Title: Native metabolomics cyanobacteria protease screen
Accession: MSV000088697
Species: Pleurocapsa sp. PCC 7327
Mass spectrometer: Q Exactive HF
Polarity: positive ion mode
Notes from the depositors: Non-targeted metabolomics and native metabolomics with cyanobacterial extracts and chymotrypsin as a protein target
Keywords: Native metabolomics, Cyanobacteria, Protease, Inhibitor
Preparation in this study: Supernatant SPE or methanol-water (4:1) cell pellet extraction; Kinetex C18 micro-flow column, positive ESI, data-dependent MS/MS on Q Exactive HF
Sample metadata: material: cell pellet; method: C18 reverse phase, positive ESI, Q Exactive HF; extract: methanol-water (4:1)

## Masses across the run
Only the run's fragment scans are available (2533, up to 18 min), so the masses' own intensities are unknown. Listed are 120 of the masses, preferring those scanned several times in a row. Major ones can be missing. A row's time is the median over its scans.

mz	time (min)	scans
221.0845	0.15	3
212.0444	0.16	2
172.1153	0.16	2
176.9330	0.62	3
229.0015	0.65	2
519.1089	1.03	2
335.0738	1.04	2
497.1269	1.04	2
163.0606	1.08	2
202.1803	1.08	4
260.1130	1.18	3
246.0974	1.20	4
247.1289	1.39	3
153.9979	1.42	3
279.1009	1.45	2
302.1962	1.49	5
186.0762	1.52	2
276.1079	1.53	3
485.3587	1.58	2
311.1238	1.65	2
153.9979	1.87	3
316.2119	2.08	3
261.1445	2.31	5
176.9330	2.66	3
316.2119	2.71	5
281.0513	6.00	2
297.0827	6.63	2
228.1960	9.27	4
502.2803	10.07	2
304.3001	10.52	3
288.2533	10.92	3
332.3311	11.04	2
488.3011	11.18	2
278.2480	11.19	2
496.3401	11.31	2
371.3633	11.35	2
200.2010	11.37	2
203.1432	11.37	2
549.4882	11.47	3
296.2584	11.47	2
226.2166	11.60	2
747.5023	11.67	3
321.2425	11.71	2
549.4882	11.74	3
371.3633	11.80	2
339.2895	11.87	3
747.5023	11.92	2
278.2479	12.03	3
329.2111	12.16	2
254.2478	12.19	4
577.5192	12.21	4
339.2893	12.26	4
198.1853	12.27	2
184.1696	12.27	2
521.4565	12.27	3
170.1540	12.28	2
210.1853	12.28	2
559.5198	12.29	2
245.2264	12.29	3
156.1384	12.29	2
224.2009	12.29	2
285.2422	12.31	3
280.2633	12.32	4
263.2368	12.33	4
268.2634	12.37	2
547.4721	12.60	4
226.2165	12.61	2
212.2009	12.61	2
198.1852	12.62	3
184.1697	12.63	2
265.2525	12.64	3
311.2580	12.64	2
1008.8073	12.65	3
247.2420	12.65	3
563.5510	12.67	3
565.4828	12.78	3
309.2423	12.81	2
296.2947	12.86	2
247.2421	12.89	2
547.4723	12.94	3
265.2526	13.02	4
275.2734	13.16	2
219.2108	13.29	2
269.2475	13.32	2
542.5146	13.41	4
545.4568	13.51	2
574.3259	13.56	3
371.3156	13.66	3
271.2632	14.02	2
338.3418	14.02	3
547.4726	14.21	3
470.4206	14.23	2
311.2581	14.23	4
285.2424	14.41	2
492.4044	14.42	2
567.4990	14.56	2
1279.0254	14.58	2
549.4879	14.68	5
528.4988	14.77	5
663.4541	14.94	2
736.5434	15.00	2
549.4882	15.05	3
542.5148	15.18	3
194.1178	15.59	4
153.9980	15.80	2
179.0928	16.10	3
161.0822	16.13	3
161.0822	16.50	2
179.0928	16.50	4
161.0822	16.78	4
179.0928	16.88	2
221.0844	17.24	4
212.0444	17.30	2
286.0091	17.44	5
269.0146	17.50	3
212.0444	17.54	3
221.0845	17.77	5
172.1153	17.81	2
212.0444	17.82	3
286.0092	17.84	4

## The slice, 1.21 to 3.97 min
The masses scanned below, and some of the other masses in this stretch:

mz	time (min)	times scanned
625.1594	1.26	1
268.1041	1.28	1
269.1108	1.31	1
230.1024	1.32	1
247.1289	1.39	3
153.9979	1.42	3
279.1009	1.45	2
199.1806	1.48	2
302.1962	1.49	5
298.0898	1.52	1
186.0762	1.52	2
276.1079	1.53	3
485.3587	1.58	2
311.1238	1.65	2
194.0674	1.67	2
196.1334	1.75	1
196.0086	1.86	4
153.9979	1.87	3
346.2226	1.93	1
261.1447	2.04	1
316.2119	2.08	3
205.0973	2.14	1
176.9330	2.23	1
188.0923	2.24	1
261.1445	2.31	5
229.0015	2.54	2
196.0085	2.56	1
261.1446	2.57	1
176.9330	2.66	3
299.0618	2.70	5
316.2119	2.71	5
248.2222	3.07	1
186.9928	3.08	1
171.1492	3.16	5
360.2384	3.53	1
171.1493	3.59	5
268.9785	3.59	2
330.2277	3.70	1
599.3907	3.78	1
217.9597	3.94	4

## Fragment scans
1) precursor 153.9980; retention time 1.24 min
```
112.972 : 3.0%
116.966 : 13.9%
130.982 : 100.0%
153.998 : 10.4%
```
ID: Likely inorganic or metal-containing ion. Confidence 0.80.

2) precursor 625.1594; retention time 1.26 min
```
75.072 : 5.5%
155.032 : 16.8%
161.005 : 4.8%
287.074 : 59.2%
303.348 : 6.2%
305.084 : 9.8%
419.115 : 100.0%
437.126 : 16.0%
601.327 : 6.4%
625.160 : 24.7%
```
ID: C23H28F3N4O13+ fits the precursor's mass; [M+H]+ of C23H27F3N4O13. Structure not assigned.
Annotated peaks:
- 625.160 = precursor
- 437.126 = C21H22FO9+
- 155.032 = C5H6F3O2+

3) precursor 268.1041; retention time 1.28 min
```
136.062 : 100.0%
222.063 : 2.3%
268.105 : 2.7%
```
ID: [M+H]+ of C10H13N5O4, probably Adenosine, Nc1ncnc2c1ncn2C1OC(CO)C(O)C1O. Confidence 0.74. Likely class: Purine nucleosides.
Candidates for C10H13N5O4 [M+H]+, with the chance of each:
- Adenosine, Nc1ncnc2c1ncn2C1OC(CO)C(O)C1O: 74%
- something else: 26%
Annotated peaks:
- 268.105 = precursor
- 136.062 = C5H6N5+ protonated adenine

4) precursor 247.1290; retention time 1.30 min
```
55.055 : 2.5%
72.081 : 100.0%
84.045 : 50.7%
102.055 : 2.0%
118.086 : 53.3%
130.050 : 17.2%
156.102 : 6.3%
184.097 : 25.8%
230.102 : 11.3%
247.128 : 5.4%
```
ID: [M+H]+ of C10H18N2O5, probably gamma-glutamylvaline, CC(C)C(NC(=O)CCC(N)C(=O)O)C(=O)O. Confidence 0.71. Likely class: Carboxylic acids and derivatives.
Candidates for C10H18N2O5 [M+H]+, with the chance of each:
- gamma-glutamylvaline, CC(C)C(NC(=O)CCC(N)C(=O)O)C(=O)O: 71%
- 2-amino-5-[[(1S)-1-carboxybutyl]amino]-5-oxopentanoic acid, CCCC(NC(=O)CCC(N)C(=O)O)C(=O)O: 4%
- something else: 25%
Annotated peaks:
- 247.128 = precursor
- 184.097 = C9H14NO3+ (loss of CH5NO2)
- 156.102 = C8H14NO2+ (loss of C2H5NO3)
- 130.050 = C5H8NO3+
- 118.086 = C5H12NO2+
- 84.045 = C4H6NO+
- 72.081 = C4H10N+ valine immonium

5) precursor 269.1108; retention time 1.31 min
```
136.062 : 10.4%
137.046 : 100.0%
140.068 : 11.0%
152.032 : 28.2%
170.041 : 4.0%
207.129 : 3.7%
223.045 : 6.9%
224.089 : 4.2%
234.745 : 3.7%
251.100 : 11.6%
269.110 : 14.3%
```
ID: Elutes with scan 4, and together they fit one molecule, C10H18N2O5, as [M+H]+ there and [M+Na]+ here. Tentatively gamma-glutamylvaline, CC(C)C(NC(=O)CCC(N)C(=O)O)C(=O)O (C10H18N2O5, [M+Na]+). Confidence 0.65. Likely class: Carboxylic acids and derivatives. Another ion of the same compound would help confirm this.
Annotated peaks:
- 269.110 = precursor
- 152.032 = C5H7NNaO3+
- 140.068 = C5H11NNaO2+
- 137.046 = C4H9O5+
- 136.062 = C4H10NO4+

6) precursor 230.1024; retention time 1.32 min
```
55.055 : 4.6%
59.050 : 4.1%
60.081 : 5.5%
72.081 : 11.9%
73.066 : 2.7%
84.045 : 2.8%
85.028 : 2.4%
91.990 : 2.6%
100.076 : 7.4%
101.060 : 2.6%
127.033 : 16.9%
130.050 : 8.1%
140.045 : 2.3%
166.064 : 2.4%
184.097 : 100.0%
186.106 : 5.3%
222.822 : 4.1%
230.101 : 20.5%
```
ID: Appears at about the same time as scan 4, and together they fit one molecule, C10H18N2O5, as [M+H]+ there and [M+H-NH3]+ here. So this ion is probably C10H16NO5+.
Candidates for C10H15NO5 [M+H]+, with the chance of each:
- CC(C)C(C(=O)O)N1C(=O)CCC1C(=O)O (in silico): 16%
- CC(C)C(C(=O)O)N1CC(C(=O)O)CC1=O: 5%
- something else: 79%
Annotated peaks:
- 230.101 = precursor
- 184.097 = C9H14NO3+ (loss of CH2O2)
- 130.050 = C5H8NO3+
- 100.076 = C5H10NO+
- 72.081 = C4H10N+
- 60.081 = C3H10N+
- 59.050 = C3H7O+
- 55.055 = C4H7+

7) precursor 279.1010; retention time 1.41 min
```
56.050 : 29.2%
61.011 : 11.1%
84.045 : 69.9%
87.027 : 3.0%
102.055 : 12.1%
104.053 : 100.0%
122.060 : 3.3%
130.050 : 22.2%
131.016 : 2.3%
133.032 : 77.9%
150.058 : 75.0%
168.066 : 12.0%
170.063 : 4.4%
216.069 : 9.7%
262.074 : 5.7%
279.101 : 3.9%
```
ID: C10H18N2O5S, seen as [M+H]+. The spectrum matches gamma-Glutamylmethionine, CSCCC(N=C(O)CCC(N)C(=O)O)C(=O)O (MSI level 2). Belongs to Organic acids and derivatives > Carboxylic acids and derivatives.
Annotated peaks:
- 279.101 = precursor
- 216.069 = C9H14NO3S+ (loss of CH5NO2)
- 170.063 = C8H12NOS+
- 168.066 = C8H10NO3+
- 150.058 = C5H12NO2S+
- 133.032 = C5H9O2S+
- 131.016 = C5H7O2S+
- 130.050 = C5H8NO3+
- 122.060 = C7H8NO+
- 104.053 = C4H10NS+
- 102.055 = C4H8NO2+
- 87.027 = C4H7S+
- 84.045 = C4H6NO+
- 61.011 = C2H5S+
- 56.050 = C3H6N+

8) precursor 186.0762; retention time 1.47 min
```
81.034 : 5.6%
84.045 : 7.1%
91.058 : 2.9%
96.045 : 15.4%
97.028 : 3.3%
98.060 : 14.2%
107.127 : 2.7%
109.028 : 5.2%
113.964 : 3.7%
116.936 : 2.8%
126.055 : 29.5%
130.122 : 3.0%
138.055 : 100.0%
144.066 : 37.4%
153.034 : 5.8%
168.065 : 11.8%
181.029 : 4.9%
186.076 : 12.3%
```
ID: Composition C8H12NO4+; not identified further. Confidence 1.00. Likely class: Organooxygen compounds.
Annotated peaks:
- 186.076 = precursor
- 168.065 = C8H10NO3+ (loss of H2O)
- 144.066 = C6H10NO3+ (loss of C2H2O)
- 138.055 = C7H8NO2+ (loss of CH4O2)
- 126.055 = C6H8NO2+ (loss of C2H4O2)
- 109.028 = C6H5O2+ (loss of C2H7NO2)
- 98.060 = C5H8NO+ (loss of C3H4O3)
- 96.045 = C5H6NO+ (loss of C3H6O3)
- 84.045 = C4H6NO+
- 81.034 = C5H5O+

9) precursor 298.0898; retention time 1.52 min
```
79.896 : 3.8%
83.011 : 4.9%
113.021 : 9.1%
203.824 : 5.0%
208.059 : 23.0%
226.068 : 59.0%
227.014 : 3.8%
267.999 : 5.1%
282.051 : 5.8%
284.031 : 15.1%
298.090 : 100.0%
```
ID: Likely formula C11H17NO7 ([M+Na]+, ion C11H17NNaO7+). Confidence 0.96.
Candidates for C11H17NO7 [M+Na]+, with the chance of each:
- CC(O)=NC1C2OCC(O2)C(O)C1OC(C)C(=O)O: 48%
- CC(=O)NC1C2COC(O2)C(O)C1OC(C)C(=O)O: 5%
- something else: 47%
Annotated peaks:
- 298.090 = precursor
- 226.068 = C8H13NNaO5+ (loss of C3H4O2)
- 208.059 = C8H11NNaO4+ (loss of C3H6O3)
- 113.021 = C3H6NaO3+
- 83.011 = C2H4NaO2+

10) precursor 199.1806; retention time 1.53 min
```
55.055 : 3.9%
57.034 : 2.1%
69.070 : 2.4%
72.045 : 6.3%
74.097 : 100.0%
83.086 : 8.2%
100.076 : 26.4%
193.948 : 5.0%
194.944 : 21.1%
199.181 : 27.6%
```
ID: Likely formula C11H22N2O ([M+H]+, ion C11H23N2O+). Confidence 0.95. Likely class: Organic carbonic acids and derivatives.
Candidates for C11H22N2O [M+H]+, with the chance of each:
- 3-cyclohexyl-1,1-diethylurea, CCN(CC)C(=O)NC1CCCCC1: 20%
- something else: 80%
Annotated peaks:
- 199.181 = precursor
- 100.076 = C5H10NO+ (loss of C6H13N)
- 83.086 = C6H11+
- 74.097 = C4H12N+
- 72.045 = C3H6NO+

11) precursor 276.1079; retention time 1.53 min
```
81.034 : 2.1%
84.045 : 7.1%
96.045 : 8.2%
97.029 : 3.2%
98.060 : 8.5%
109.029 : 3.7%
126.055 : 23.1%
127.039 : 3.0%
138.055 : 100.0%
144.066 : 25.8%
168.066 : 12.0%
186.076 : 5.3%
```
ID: Comes out with scan 9, and the two masses fit one molecule, C11H17NO7, as [M+Na]+ there and [M+H]+ here. Going by this scan only: [M+H-H2O]+ of C11H19NO8, probably N-Acetylmuramic Acid, CC(=O)NC1C(O)OC(CO)C(O)C1OC(C)C(=O)O. Confidence 0.77. Likely class: Organooxygen compounds.
Candidates, with the chance of each:
- N-Acetylmuramic Acid, CC(=O)NC1C(O)OC(CO)C(O)C1OC(C)C(=O)O as [M+H-H2O]+: 77%
- CC(O)=NC1C2OCC(O2)C(O)C1OC(C)C(=O)O as [M+H]+: 13%
- something else: 10%
Annotated peaks:
- 186.076 = C8H12NO4+ (loss of C3H6O3)
- 168.066 = C8H10NO3+
- 144.066 = C6H10NO3+
- 138.055 = C7H8NO2+
- 126.055 = C6H8NO2+
- 98.060 = C5H8NO+
- 96.045 = C5H6NO+
- 84.045 = C4H6NO+

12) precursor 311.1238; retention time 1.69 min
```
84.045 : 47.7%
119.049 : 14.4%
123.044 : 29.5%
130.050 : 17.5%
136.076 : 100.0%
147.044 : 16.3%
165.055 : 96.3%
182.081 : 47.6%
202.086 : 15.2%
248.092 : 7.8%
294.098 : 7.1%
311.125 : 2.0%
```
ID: [M+H]+, C14H18N2O6, NC(CCC(=O)NC(Cc1ccc(O)cc1)C(=O)O)C(=O)O, Glutamyltyrosine [level 2]. Compound class: Organic acids and derivatives > Carboxylic acids and derivatives.
Annotated peaks:
- 311.125 = precursor
- 294.098 = C14H16NO6+ (loss of NH3)
- 248.092 = C13H14NO4+ (loss of CH5NO2)
- 202.086 = C12H12NO2+
- 182.081 = C9H12NO3+
- 165.055 = C9H9O3+
- 147.044 = C9H7O2+
- 136.076 = C8H10NO+ tyrosine immonium
- 130.050 = C5H8NO3+
- 123.044 = C7H7O2+
- 119.049 = C8H7O+
- 84.045 = C4H6NO+

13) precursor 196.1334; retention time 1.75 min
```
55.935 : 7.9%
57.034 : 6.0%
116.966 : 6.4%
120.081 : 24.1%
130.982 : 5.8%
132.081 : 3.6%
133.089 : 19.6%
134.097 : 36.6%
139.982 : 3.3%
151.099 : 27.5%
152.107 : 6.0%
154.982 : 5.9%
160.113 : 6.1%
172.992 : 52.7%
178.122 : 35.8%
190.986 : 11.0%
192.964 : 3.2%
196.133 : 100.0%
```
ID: Composition C11H18NO2+; not identified further. Confidence 1.00.
Annotated peaks:
- 196.133 = precursor
- 178.122 = C11H16NO+ (loss of H2O)
- 160.113 = C11H14N+ (loss of 2 H2O)
- 152.107 = C9H14NO+ (loss of C2H4O)
- 151.099 = C9H13NO+•
- 134.097 = C9H12N+ (loss of C2H6O2)
- 132.081 = C9H10N+
- 120.081 = C8H10N+ (loss of C3H8O2)
- 57.034 = C3H5O+

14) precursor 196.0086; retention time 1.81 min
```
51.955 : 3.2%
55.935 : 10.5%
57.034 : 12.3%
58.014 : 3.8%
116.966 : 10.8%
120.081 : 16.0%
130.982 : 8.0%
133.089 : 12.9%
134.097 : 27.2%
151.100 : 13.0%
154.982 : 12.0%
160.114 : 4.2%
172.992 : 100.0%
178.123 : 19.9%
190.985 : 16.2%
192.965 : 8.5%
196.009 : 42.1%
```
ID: Likely inorganic or metal-containing ion. A better scan would help confirm this. Confidence 0.78.

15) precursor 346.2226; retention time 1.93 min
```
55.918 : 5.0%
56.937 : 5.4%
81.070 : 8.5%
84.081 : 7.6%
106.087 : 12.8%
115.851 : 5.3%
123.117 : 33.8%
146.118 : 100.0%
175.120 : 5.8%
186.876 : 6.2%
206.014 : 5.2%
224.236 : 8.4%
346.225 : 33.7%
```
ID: Likely formula C17H31NO6 ([M+H]+, ion C17H32NO6+). Confidence 0.81.
Annotated peaks:
- 346.225 = precursor
- 146.118 = C7H16NO2+
- 123.117 = C9H15+
- 106.087 = C4H12NO2+
- 84.081 = C5H10N+
- 81.070 = C6H9+

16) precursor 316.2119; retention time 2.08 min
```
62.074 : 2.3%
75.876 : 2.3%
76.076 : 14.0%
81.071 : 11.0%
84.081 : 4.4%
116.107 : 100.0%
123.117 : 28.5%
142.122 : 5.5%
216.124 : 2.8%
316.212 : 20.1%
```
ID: Likely formula C16H29NO5 ([M+H]+, ion C16H30NO5+). Confidence 1.00.
Candidates for C16H29NO5 [M+H]+, with the chance of each:
- CCCON1C(C)(C)CC(OC(=O)CCC(=O)O)CC1(C)C: 7%
- COCCN1C(C)(C)CC(OC(=O)CCC(=O)O)CC1(C)C (in silico): 6%
- something else: 87%
Annotated peaks:
- 316.212 = precursor
- 142.122 = C8H16NO+
- 123.117 = C9H15+
- 116.107 = C6H14NO+
- 84.081 = C5H10N+
- 81.071 = C6H9+
- 76.076 = C3H10NO+

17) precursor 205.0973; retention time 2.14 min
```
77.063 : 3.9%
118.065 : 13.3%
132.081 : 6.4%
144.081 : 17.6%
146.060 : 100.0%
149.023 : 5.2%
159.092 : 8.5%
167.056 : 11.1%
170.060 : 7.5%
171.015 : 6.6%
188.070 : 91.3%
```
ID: C11H12N2O2, seen as [M+H]+. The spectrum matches Tryptophan, NC(Cc1c[nH]c2ccccc12)C(=O)O (MSI level 2). The spectrum does not separate it from O=C(O)CNCc1c[nH]c2ccccc12. (Indoles and derivatives).
Annotated peaks:
- 188.070 = C11H10NO2+ (loss of NH3)
- 159.092 = C10H11N2+ (loss of CH2O2)
- 146.060 = C9H8NO+ (loss of C2H5NO)
- 144.081 = C10H10N+ (loss of CH3NO2)
- 132.081 = C9H10N+ (loss of C2H3NO2)
- 118.065 = C8H8N+ (loss of C3H5NO2)

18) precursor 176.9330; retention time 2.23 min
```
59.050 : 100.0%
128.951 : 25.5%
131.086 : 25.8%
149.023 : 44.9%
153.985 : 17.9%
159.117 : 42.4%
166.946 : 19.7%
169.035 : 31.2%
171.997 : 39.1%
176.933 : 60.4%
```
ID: Unknown.

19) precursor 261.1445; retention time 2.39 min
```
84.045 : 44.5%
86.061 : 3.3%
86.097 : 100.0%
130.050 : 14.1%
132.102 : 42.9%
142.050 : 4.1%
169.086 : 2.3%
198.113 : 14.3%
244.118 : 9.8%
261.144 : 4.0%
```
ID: [M+H]+ of gamma-Glutamylleucine (C11H20N2O5); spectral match. NC(CCC(=O)NC(CC(C)C)C(=O)O)C(=O)O Isomers are not excluded. Belongs to Organic acids and derivatives / Carboxylic acids and derivatives.
Annotated peaks:
- 261.144 = precursor
- 244.118 = C11H18NO5+ (loss of NH3)
- 198.113 = C10H16NO3+ (loss of CH5NO2)
- 169.086 = C9H13O3+ (loss of C2H8N2O2)
- 142.050 = C6H8NO3+
- 132.102 = C6H14NO2+
- 130.050 = C5H8NO3+
- 86.097 = C5H12N+
- 86.061 = C4H8NO+
- 84.045 = C4H6NO+

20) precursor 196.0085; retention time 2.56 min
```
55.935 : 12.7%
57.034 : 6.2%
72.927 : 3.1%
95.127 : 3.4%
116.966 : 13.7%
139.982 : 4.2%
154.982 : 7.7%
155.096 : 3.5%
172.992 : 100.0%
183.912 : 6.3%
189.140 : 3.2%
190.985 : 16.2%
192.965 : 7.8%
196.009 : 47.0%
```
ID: Likely inorganic or metal-containing ion. Confidence 0.80.

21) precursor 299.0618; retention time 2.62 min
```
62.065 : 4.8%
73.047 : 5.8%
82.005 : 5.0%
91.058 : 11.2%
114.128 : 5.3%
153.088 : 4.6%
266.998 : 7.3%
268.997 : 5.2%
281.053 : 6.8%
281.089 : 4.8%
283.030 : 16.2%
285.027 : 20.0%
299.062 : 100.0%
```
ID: Likely metal adduct ion. Confidence 0.52.

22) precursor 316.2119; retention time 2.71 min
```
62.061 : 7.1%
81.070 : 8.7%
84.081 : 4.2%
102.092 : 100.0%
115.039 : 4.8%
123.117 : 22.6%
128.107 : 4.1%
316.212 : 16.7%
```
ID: Likely formula C16H29NO5 ([M+H]+, ion C16H30NO5+). Confidence 0.91. Likely class: Fatty Acyls.
Candidates for C16H29NO5 [M+H]+, with the chance of each:
- COC(=O)CCC(=O)OCCN1C(C)(C)CC(O)CC1(C)C: 11%
- CC1(C)CC(OC(=O)CCCC(=O)O)CC(C)(C)N1CCO (in silico): 3%
- COC(=O)CCC(=O)OC1CC(C)(C)N(CCO)C(C)(C)C1 (in silico): 3%
- something else: 83%
Annotated peaks:
- 316.212 = precursor
- 128.107 = C7H14NO+
- 123.117 = C9H15+
- 115.039 = C5H7O3+
- 102.092 = C5H12NO+
- 84.081 = C5H10N+
- 81.070 = C6H9+
- 62.061 = C2H8NO+

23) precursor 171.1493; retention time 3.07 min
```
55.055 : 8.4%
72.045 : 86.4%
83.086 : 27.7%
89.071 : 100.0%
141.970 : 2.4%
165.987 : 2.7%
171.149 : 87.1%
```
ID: Likely formula C9H18N2O ([M+H]+, ion C9H19N2O+). Confidence 0.90.
Candidates for C9H18N2O [M+H]+, with the chance of each:
- 3-Cyclohexyl-1,1-dimethylurea, CN(C)C(=O)NC1CCCCC1: 28%
- something else: 72%
Annotated peaks:
- 171.149 = precursor
- 89.071 = C3H9N2O+ (loss of C6H10)
- 83.086 = C6H11+ (loss of C3H8N2O)
- 72.045 = C3H6NO+ (loss of C6H13N)
- 55.055 = C4H7+

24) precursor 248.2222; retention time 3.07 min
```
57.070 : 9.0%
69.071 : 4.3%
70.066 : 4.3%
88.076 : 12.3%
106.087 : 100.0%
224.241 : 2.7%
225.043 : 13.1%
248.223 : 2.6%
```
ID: Composition C13H30NO3+; not identified further. Confidence 1.00. Likely class: Organonitrogen compounds.
Annotated peaks:
- 248.223 = precursor
- 106.087 = C4H12NO2+
- 88.076 = C4H10NO+
- 70.066 = C4H8N+
- 69.071 = C5H9+
- 57.070 = C4H9+

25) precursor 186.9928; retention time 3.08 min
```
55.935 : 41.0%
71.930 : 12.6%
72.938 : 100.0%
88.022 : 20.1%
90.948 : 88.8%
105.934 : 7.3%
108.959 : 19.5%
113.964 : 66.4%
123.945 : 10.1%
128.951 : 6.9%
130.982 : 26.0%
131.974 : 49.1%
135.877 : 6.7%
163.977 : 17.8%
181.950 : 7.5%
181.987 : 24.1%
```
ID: Likely inorganic or metal-containing ion. Confidence 0.80.

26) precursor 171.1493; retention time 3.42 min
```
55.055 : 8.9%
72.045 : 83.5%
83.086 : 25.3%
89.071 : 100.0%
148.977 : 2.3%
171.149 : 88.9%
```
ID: Likely formula C9H18N2O ([M+H]+, ion C9H19N2O+). Confidence 0.90.
Candidates for C9H18N2O [M+H]+, with the chance of each:
- 3-Cyclohexyl-1,1-dimethylurea, CN(C)C(=O)NC1CCCCC1: 28%
- something else: 72%
Annotated peaks:
- 171.149 = precursor
- 89.071 = C3H9N2O+ (loss of C6H10)
- 83.086 = C6H11+ (loss of C3H8N2O)
- 72.045 = C3H6NO+ (loss of C6H13N)
- 55.055 = C4H7+

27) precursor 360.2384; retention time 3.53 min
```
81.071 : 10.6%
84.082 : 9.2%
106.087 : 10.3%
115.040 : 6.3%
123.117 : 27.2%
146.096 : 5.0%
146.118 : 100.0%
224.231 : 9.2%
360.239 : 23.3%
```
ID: Likely formula C18H33NO6 ([M+H]+, ion C18H34NO6+). Confidence 0.92.
Candidates for C18H33NO6 [M+H]+, with the chance of each:
- COC(=O)CCC(=O)OC1CC(C)(C)N(OCC(C)(C)O)C(C)(C)C1: 4%
- CC(C)(O)CON1C(C)(C)CC(OC(=O)CCCC(=O)O)CC1(C)C: 3%
- CC1(C)CC(O)CC(C)(C)N1CCOCCOC(=O)CCCC(=O)O (in silico): 3%
- something else: 90%
Annotated peaks:
- 360.239 = precursor
- 146.118 = C7H16NO2+
- 146.096 = C10H12N+
- 123.117 = C9H15+
- 106.087 = C4H12NO2+
- 84.082 = C5H10N+
- 81.071 = C6H9+

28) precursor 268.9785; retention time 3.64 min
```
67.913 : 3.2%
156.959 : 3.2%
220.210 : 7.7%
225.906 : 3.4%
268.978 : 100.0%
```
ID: Likely inorganic or metal-containing ion. Confidence 0.65.

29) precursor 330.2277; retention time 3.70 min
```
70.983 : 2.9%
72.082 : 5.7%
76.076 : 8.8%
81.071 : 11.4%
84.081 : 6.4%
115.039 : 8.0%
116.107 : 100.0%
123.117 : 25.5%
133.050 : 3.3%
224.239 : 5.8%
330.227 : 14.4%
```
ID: Likely formula C17H31NO5 ([M+H]+, ion C17H32NO5+). Confidence 0.96. Likely class: Fatty Acyls.
Candidates for C17H31NO5 [M+H]+, with the chance of each:
- COCCN1C(C)(C)CC(OC(=O)CCCC(=O)O)CC1(C)C (in silico): 9%
- COCCN1C(C)(C)CC(OC(=O)CCC(=O)OC)CC1(C)C (in silico): 6%
- something else: 85%
Annotated peaks:
- 330.227 = precursor
- 224.239 = C15H30N+
- 123.117 = C9H15+
- 116.107 = C6H14NO+
- 115.039 = C5H7O3+
- 84.081 = C5H10N+
- 81.071 = C6H9+
- 76.076 = C3H10NO+
- 72.082 = C4H10N+

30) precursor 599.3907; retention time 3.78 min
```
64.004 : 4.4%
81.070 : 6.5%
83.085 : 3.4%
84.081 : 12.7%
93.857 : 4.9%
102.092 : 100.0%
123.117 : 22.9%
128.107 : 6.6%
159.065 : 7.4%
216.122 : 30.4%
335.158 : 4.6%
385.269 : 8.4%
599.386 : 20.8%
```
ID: Small ions: 128.107 C7H14NO+, 123.117 C9H15+, 102.092 C5H12NO+, 84.081 C5H10N+, 81.070 C6H9+.

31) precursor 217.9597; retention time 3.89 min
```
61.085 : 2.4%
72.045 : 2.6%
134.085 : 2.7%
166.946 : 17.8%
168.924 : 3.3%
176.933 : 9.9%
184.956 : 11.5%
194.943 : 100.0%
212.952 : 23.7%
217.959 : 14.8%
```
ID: Likely inorganic or metal-containing ion. Confidence 0.80.

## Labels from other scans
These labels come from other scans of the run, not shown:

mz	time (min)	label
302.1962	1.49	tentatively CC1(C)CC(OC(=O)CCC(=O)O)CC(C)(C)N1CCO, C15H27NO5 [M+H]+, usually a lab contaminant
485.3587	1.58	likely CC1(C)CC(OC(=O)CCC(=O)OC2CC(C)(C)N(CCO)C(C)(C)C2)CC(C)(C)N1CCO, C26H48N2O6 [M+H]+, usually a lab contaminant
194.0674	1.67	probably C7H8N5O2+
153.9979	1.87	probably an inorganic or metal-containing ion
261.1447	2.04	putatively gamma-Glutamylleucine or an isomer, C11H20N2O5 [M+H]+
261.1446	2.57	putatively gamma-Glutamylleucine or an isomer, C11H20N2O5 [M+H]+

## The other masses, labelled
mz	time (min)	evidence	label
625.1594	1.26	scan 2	probably C23H27F3N4O13 [M+H]+
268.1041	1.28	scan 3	likely Adenosine, C10H13N5O4 [M+H]+
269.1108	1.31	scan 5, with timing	probably [M+Na]+ of the molecule that gives 247.1289 (likely gamma-glutamylvaline)
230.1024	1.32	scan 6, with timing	probably [M+H-NH3]+ of the molecule that gives 247.1289 (likely gamma-glutamylvaline)
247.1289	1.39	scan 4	likely gamma-glutamylvaline, C10H18N2O5 [M+H]+
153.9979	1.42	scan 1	probably an inorganic or metal-containing ion
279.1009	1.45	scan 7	putatively gamma-Glutamylmethionine, C10H18N2O5S [M+H]+
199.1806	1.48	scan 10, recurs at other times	probably C11H22N2O [M+H]+ (perhaps background, or a peak's tail)
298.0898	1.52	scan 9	probably C11H17NO7 [M+Na]+
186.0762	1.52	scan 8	C8H12NO4+
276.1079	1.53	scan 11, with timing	likely N-Acetylmuramic Acid, C11H19NO8 [M+H-H2O]+, though it may just be [M+H]+ of the molecule that gives 298.0898 (C11H17NO7)
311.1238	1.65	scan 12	putatively Glutamyltyrosine, C14H18N2O6 [M+H]+
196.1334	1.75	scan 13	C11H18NO2+
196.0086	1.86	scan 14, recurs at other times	probably an inorganic or metal-containing ion (perhaps background, or a peak's tail)
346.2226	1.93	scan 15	probably C17H31NO6 [M+H]+
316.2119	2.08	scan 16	probably C16H29NO5 [M+H]+
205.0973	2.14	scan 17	putatively Tryptophan or an isomer, C11H12N2O2 [M+H]+
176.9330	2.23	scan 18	not assigned
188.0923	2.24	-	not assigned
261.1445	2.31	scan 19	putatively gamma-Glutamylleucine or an isomer, C11H20N2O5 [M+H]+
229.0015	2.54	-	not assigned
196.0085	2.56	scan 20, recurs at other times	probably an inorganic or metal-containing ion (perhaps background, or a peak's tail)
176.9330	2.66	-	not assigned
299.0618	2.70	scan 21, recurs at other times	probably a metal adduct ion (perhaps background, or a peak's tail)
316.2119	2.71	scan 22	probably C16H29NO5 [M+H]+
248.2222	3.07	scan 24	C13H30NO3+
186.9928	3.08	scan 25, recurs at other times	probably an inorganic or metal-containing ion (perhaps background, or a peak's tail)
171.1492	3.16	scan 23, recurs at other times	probably C9H18N2O [M+H]+ (perhaps background, or a peak's tail)
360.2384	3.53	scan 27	probably C18H33NO6 [M+H]+
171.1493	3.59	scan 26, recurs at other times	probably C9H18N2O [M+H]+ (perhaps background, or a peak's tail)
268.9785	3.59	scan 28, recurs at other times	probably an inorganic or metal-containing ion (perhaps background, or a peak's tail)
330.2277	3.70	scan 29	probably C17H31NO5 [M+H]+
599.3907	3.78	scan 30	not assigned
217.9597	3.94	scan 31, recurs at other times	probably an inorganic or metal-containing ion (perhaps background, or a peak's tail)

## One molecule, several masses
- At 1.39 min, 3 masses probably come from one molecule, likely gamma-glutamylvaline (C10H18N2O5): 247.1289 [M+H]+, 269.1108 [M+Na]+ and 230.1024 [M+H-NH3]+.